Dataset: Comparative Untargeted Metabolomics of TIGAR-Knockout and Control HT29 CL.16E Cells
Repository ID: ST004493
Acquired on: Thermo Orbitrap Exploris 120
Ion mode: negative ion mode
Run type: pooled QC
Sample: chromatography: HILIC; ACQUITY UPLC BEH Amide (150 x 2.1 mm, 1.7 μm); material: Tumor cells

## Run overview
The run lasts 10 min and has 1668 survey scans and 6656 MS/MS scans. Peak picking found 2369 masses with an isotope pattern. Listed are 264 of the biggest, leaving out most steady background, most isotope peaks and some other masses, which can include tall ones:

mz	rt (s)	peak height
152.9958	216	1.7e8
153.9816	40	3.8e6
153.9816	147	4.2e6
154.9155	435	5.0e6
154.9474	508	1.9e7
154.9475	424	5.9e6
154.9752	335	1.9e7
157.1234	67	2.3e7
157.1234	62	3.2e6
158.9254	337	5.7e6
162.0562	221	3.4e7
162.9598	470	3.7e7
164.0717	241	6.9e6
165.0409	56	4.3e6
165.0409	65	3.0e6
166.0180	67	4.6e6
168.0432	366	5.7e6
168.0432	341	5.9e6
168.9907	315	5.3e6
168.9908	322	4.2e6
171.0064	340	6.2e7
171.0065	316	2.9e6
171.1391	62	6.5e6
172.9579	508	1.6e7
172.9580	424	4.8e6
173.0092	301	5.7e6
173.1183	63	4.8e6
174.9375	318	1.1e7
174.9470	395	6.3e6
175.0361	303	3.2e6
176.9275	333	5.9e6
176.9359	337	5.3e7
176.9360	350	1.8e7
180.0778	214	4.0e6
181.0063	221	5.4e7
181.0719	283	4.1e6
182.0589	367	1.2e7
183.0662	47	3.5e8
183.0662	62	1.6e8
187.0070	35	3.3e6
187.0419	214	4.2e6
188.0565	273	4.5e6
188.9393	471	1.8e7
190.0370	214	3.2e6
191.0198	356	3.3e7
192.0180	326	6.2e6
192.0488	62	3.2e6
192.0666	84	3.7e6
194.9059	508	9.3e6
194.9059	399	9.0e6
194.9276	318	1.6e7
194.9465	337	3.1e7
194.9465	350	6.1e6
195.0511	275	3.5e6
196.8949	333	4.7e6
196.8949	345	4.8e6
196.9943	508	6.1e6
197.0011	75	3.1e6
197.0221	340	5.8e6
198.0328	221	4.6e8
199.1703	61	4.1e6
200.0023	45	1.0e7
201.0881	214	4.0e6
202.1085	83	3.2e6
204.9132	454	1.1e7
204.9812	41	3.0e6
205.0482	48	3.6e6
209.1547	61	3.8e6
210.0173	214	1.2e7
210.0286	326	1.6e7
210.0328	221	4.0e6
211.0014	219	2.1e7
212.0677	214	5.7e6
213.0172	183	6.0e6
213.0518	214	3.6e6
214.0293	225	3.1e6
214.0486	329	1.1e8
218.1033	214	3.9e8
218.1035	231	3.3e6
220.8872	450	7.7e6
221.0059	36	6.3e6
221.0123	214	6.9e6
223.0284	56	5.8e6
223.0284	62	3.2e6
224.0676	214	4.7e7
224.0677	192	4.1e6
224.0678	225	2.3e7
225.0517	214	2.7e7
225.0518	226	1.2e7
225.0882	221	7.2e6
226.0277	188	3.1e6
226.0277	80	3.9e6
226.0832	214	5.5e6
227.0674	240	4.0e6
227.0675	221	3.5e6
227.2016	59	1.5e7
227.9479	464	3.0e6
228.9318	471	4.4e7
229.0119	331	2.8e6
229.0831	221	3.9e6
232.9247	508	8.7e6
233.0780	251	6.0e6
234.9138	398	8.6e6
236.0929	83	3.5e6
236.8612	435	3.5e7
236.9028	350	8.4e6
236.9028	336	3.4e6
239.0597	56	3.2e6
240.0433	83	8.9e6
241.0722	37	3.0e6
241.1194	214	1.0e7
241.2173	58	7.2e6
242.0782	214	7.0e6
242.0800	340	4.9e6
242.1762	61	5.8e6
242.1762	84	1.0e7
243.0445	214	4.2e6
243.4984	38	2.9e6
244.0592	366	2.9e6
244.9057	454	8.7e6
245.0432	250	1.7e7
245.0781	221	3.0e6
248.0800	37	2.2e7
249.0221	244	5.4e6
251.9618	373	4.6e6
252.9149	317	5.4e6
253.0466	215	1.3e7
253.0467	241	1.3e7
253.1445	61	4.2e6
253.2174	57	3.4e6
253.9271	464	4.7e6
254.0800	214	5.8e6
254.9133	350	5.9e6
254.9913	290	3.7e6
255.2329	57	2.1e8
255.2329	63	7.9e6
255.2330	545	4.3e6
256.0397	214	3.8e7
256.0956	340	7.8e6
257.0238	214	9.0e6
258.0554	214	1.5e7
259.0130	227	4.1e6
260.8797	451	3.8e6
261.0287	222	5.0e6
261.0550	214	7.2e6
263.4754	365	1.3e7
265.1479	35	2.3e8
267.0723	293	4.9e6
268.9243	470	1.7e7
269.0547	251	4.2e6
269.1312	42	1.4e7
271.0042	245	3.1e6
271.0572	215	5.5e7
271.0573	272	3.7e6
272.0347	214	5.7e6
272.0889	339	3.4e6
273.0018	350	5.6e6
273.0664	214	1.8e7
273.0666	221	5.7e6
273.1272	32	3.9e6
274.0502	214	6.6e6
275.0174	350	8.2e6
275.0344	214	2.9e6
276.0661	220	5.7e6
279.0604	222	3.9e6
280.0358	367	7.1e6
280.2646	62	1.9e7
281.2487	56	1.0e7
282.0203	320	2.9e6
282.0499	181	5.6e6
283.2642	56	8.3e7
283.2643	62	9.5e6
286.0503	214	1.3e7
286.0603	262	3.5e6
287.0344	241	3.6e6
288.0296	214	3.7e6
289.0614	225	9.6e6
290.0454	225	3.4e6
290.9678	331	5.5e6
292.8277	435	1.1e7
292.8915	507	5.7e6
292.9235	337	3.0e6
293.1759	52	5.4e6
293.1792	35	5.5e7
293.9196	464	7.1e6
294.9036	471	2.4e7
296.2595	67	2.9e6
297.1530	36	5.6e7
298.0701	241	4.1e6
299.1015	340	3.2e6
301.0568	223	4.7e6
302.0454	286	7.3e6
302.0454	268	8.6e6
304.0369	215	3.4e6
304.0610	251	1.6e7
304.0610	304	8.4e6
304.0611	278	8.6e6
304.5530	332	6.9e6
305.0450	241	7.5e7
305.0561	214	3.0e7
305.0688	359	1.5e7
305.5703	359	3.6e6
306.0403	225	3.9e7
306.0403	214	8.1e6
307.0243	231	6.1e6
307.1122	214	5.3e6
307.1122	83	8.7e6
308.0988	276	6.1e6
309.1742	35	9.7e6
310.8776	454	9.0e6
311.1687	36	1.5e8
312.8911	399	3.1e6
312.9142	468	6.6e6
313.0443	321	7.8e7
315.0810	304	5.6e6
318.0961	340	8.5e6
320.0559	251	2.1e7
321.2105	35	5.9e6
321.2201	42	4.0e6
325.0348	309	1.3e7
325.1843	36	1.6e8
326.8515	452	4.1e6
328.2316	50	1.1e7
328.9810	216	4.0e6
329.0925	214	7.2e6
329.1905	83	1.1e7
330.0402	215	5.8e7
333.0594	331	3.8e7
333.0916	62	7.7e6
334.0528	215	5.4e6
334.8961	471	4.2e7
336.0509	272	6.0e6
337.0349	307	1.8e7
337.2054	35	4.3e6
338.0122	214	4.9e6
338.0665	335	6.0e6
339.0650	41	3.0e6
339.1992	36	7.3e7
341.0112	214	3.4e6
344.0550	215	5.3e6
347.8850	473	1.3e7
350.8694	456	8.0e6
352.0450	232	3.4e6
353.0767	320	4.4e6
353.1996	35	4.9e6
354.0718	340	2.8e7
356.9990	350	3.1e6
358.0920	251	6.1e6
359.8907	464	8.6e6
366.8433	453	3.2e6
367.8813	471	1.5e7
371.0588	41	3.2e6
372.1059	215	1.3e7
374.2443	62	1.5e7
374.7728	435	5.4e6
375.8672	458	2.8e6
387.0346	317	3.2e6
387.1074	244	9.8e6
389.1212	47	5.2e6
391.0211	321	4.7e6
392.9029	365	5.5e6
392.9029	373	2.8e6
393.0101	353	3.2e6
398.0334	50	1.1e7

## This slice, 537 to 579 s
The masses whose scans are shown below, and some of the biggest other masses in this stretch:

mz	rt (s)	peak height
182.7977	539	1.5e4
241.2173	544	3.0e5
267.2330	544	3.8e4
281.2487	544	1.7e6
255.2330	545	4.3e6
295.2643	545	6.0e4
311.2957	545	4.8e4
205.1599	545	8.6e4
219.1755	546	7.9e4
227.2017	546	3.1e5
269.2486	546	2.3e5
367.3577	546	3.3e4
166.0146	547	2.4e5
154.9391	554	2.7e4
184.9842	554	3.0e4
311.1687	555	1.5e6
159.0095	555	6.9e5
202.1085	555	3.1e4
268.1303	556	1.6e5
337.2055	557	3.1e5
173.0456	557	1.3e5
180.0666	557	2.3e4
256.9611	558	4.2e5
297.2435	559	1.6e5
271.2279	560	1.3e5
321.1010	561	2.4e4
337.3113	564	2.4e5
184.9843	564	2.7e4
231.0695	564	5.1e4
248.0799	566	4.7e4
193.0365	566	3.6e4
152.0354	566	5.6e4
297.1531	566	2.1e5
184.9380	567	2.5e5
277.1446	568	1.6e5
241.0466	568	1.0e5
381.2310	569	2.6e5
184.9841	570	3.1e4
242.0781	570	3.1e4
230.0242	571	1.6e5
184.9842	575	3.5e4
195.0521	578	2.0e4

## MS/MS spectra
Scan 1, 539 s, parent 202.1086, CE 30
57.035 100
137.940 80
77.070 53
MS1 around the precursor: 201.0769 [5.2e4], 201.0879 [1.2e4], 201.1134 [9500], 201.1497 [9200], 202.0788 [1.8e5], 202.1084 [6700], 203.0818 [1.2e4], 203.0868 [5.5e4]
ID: The ion is C9H16NO4-. The spectrum may be mixed.

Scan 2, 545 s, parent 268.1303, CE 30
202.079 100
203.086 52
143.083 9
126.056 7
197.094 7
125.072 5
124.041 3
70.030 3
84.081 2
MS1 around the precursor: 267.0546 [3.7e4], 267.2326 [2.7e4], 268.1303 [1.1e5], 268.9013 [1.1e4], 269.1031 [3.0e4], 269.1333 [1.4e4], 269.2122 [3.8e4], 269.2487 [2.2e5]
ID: By mass alone: 143.083 C6H11N2O2-, 126.056 C6H8NO2-.

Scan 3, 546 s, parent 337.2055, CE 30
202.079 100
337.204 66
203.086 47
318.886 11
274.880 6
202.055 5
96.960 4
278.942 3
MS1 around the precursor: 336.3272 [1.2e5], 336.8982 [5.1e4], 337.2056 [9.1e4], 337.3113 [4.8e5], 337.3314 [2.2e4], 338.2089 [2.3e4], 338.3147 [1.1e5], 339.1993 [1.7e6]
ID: Likely calcium adduct ion: CaC18H33O3-. Confidence 0.63. The spectrum may be mixed.

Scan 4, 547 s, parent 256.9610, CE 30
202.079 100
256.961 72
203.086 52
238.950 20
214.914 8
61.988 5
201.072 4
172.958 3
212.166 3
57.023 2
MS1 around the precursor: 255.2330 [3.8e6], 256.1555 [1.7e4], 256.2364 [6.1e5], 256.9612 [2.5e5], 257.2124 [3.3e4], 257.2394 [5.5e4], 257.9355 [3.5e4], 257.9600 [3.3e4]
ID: Reads as inorganic or metal-containing ion. A better scan would help confirm this. Confidence 0.78. The spectrum may be mixed.

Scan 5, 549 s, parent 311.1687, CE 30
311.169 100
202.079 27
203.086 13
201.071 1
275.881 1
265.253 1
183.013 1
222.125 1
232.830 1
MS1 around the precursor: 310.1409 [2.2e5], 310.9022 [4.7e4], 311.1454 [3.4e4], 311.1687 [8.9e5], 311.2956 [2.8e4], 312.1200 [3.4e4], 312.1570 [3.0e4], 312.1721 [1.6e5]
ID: Ion formula probably C17H27O3S-.

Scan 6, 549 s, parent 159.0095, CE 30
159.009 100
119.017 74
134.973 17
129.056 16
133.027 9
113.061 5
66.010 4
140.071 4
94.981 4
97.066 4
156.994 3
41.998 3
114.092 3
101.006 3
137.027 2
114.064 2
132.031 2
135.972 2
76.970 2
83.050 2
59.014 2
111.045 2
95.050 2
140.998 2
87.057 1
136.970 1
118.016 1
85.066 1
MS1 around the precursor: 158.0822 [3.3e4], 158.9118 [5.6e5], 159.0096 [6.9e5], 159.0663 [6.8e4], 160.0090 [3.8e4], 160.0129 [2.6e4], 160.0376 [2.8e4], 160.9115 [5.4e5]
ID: Not annotated. The spectrum may be mixed.

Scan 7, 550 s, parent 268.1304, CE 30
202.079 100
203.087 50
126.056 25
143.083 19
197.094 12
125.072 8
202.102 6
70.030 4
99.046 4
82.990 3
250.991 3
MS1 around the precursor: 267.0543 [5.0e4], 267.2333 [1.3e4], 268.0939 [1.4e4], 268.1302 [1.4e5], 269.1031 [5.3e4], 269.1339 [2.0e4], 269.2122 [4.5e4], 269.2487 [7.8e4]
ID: By mass alone: 143.083 C6H11N2O2-, 126.056 C6H8NO2-, 125.072 C6H9N2O-.

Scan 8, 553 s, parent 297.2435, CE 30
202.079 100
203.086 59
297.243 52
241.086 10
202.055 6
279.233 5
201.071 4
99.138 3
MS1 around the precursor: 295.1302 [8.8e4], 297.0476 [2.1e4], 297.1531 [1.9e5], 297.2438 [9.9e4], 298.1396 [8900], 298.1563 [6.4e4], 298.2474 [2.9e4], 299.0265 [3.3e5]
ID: The ion is C18H33O3-. The spectrum may be mixed.

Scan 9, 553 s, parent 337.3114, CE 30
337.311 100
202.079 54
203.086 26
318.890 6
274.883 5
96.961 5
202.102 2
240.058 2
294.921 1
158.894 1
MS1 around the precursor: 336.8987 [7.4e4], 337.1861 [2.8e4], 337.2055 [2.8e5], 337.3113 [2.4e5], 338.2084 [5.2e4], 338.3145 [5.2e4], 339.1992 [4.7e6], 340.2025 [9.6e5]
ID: The ion is C22H41O2-. The spectrum may be mixed.

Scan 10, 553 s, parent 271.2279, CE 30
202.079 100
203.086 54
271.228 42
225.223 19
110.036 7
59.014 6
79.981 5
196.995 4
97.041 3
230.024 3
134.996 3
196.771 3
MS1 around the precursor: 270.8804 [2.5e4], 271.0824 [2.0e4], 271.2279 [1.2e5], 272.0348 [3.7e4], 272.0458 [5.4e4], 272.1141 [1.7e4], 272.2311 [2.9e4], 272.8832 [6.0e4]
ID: Ion formula probably C16H31O3-. Much of the strong signal is not assigned to this ion.

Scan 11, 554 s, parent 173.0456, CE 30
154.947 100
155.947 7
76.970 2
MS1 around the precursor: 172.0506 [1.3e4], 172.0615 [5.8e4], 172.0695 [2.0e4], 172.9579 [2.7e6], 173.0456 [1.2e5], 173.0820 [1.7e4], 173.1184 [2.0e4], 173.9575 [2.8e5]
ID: Ion formula probably C7H9O5-. Much of the strong signal is not assigned to this ion. The spectrum may be mixed.

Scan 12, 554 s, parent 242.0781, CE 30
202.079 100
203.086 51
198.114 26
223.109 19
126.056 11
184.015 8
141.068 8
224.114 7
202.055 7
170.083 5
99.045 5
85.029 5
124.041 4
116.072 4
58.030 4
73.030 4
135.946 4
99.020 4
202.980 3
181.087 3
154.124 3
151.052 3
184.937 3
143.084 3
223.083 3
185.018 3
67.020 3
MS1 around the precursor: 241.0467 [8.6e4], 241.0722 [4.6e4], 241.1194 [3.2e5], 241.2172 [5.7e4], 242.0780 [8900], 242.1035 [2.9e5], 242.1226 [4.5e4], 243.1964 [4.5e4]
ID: By mass alone: 126.056 C6H8NO2-, 99.045 C5H7O2-. The spectrum may be mixed.

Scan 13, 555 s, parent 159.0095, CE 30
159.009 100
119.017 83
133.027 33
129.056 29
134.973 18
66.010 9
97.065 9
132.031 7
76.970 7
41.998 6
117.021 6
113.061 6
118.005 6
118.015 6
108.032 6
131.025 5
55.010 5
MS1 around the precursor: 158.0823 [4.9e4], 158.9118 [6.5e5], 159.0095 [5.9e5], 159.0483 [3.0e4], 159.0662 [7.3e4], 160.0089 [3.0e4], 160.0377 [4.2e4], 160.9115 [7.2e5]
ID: Unknown. The spectrum may be mixed.

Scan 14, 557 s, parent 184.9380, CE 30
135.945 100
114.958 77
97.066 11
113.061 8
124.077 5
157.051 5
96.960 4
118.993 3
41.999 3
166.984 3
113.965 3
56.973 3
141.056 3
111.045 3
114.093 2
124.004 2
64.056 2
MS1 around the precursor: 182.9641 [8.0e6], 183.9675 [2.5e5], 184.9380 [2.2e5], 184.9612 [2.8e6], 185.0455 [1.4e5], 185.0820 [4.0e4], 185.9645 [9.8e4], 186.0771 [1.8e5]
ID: No annotation. The spectrum may be mixed.

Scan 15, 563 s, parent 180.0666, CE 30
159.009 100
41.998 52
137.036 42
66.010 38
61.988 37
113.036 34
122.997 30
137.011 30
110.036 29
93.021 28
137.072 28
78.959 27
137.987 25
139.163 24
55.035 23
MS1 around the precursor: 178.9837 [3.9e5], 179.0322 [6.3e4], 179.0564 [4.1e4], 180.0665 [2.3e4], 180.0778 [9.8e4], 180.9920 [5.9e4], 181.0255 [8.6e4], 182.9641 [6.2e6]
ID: By mass alone: 113.036 C4H5N2O2-, 110.036 C4H4N3O-. The spectrum may be mixed.

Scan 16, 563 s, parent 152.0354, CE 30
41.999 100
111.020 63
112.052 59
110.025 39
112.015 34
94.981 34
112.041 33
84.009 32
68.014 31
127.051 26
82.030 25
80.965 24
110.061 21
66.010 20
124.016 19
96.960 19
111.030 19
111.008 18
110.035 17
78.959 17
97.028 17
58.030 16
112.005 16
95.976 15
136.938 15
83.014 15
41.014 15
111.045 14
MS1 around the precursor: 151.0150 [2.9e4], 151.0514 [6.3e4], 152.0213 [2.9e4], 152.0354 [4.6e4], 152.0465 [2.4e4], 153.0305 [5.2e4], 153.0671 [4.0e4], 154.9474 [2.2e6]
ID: Losses from the precursor: C2H2O to 110.025. By mass alone: 112.041 C5H6NO2-, 111.020 C4H3N2O2-, 110.025 C5H4NO2-, 84.009 C3H2NO2-, 83.014 C4H3O2-, 82.030 C4H4NO-, 68.014 C3H2NO-, 58.030 C2H4NO-. The spectrum may be mixed.

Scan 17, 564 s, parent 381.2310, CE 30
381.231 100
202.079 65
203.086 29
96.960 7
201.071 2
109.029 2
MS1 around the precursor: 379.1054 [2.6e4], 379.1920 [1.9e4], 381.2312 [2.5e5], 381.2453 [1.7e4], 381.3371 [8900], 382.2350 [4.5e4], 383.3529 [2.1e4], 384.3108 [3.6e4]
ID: Candidate ion formulas, none certain: C18H37O6S-, score 0.54. If right, neutral C18H38O6S, [M-H]-.

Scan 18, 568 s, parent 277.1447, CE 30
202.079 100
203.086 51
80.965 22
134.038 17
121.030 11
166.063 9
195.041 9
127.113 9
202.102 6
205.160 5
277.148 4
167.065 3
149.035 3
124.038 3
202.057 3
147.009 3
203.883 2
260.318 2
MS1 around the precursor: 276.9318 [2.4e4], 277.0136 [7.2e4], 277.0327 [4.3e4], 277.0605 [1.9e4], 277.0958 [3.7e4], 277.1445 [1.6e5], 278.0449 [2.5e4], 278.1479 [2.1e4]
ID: The ion is C16H21O4-. The spectrum may be mixed.

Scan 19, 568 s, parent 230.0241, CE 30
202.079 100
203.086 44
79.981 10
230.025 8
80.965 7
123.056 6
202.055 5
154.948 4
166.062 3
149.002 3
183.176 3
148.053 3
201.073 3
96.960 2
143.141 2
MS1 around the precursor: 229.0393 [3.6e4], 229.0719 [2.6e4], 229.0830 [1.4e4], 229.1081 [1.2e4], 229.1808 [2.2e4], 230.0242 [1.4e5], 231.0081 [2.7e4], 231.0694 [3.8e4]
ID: The ion is C7H8N3O4S-. Much of the strong signal is not assigned to this ion.

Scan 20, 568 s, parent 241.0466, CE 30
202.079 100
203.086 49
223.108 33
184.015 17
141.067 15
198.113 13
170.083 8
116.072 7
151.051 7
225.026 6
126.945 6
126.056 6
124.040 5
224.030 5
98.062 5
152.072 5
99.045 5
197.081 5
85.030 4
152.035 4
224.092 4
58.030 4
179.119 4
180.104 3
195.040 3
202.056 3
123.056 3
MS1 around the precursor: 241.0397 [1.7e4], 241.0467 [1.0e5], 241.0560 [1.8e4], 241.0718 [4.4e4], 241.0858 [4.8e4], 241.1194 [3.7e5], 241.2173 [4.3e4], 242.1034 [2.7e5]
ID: By mass alone: 126.056 C6H8NO2-, 124.040 C6H6NO2-, 99.045 C5H7O2-. The spectrum may be mixed.

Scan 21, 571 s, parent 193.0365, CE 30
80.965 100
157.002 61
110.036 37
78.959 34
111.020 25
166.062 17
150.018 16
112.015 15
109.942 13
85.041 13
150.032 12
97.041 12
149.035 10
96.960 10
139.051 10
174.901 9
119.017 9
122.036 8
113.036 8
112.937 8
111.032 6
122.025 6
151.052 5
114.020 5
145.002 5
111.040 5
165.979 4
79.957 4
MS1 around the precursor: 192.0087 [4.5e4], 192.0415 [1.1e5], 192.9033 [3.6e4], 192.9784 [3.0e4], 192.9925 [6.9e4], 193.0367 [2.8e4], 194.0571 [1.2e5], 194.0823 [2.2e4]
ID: By mass alone: 122.036 C5H4N3O-, 114.020 C4H4NO3-, 113.036 C4H5N2O2-, 111.020 C4H3N2O2-, 110.036 C4H4N3O-, 97.041 C4H5N2O-, 85.041 C3H5N2O-. The spectrum may be mixed.

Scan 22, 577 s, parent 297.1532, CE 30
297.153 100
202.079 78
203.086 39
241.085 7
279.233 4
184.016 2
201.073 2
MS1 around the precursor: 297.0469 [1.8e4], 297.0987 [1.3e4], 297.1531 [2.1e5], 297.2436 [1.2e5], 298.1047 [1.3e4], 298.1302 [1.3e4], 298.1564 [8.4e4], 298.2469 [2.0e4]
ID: Ion formula probably C16H25O3S-. A better scan would help confirm this.

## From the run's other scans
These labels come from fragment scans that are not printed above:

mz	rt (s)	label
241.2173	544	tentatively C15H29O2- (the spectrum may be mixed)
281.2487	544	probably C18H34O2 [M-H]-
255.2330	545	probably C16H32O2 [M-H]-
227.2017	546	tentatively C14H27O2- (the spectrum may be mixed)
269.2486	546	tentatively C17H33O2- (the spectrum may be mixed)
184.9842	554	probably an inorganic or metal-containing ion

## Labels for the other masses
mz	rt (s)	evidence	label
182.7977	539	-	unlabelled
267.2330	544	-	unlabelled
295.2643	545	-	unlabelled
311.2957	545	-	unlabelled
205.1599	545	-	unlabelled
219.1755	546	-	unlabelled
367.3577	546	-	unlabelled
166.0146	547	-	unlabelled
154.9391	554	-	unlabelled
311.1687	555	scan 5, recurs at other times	tentatively C17H27O3S- (perhaps background, or a peak's tail)
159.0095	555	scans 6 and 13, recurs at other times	unlabelled (perhaps background, or a peak's tail)
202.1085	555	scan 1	probably C9H16NO4- (the spectrum may be mixed)
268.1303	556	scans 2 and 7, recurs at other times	unlabelled (perhaps background, or a peak's tail)
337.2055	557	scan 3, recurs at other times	probably a calcium adduct ion (perhaps background, or a peak's tail)
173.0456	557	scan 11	tentatively C7H9O5- (the spectrum may be mixed)
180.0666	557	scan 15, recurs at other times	unlabelled (perhaps background, or a peak's tail)
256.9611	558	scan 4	probably an inorganic or metal-containing ion
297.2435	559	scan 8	probably C18H33O3- (the spectrum may be mixed)
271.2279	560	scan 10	tentatively C16H31O3- (the spectrum may be mixed)
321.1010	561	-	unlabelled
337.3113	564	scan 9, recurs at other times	probably C22H41O2- (the spectrum may be mixed) (perhaps background, or a peak's tail)
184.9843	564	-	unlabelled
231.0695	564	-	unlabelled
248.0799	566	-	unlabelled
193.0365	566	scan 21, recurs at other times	unlabelled (perhaps background, or a peak's tail)
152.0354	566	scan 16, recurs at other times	unlabelled (perhaps background, or a peak's tail)
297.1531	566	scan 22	tentatively C16H25O3S-
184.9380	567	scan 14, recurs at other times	unlabelled (perhaps background, or a peak's tail)
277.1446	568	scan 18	probably C16H21O4- (the spectrum may be mixed)
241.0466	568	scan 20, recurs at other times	unlabelled (perhaps background, or a peak's tail)
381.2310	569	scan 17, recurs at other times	unlabelled (perhaps background, or a peak's tail)
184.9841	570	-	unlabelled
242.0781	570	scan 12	unlabelled
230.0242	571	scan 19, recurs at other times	probably C7H8N3O4S- (the spectrum may be mixed) (perhaps background, or a peak's tail)
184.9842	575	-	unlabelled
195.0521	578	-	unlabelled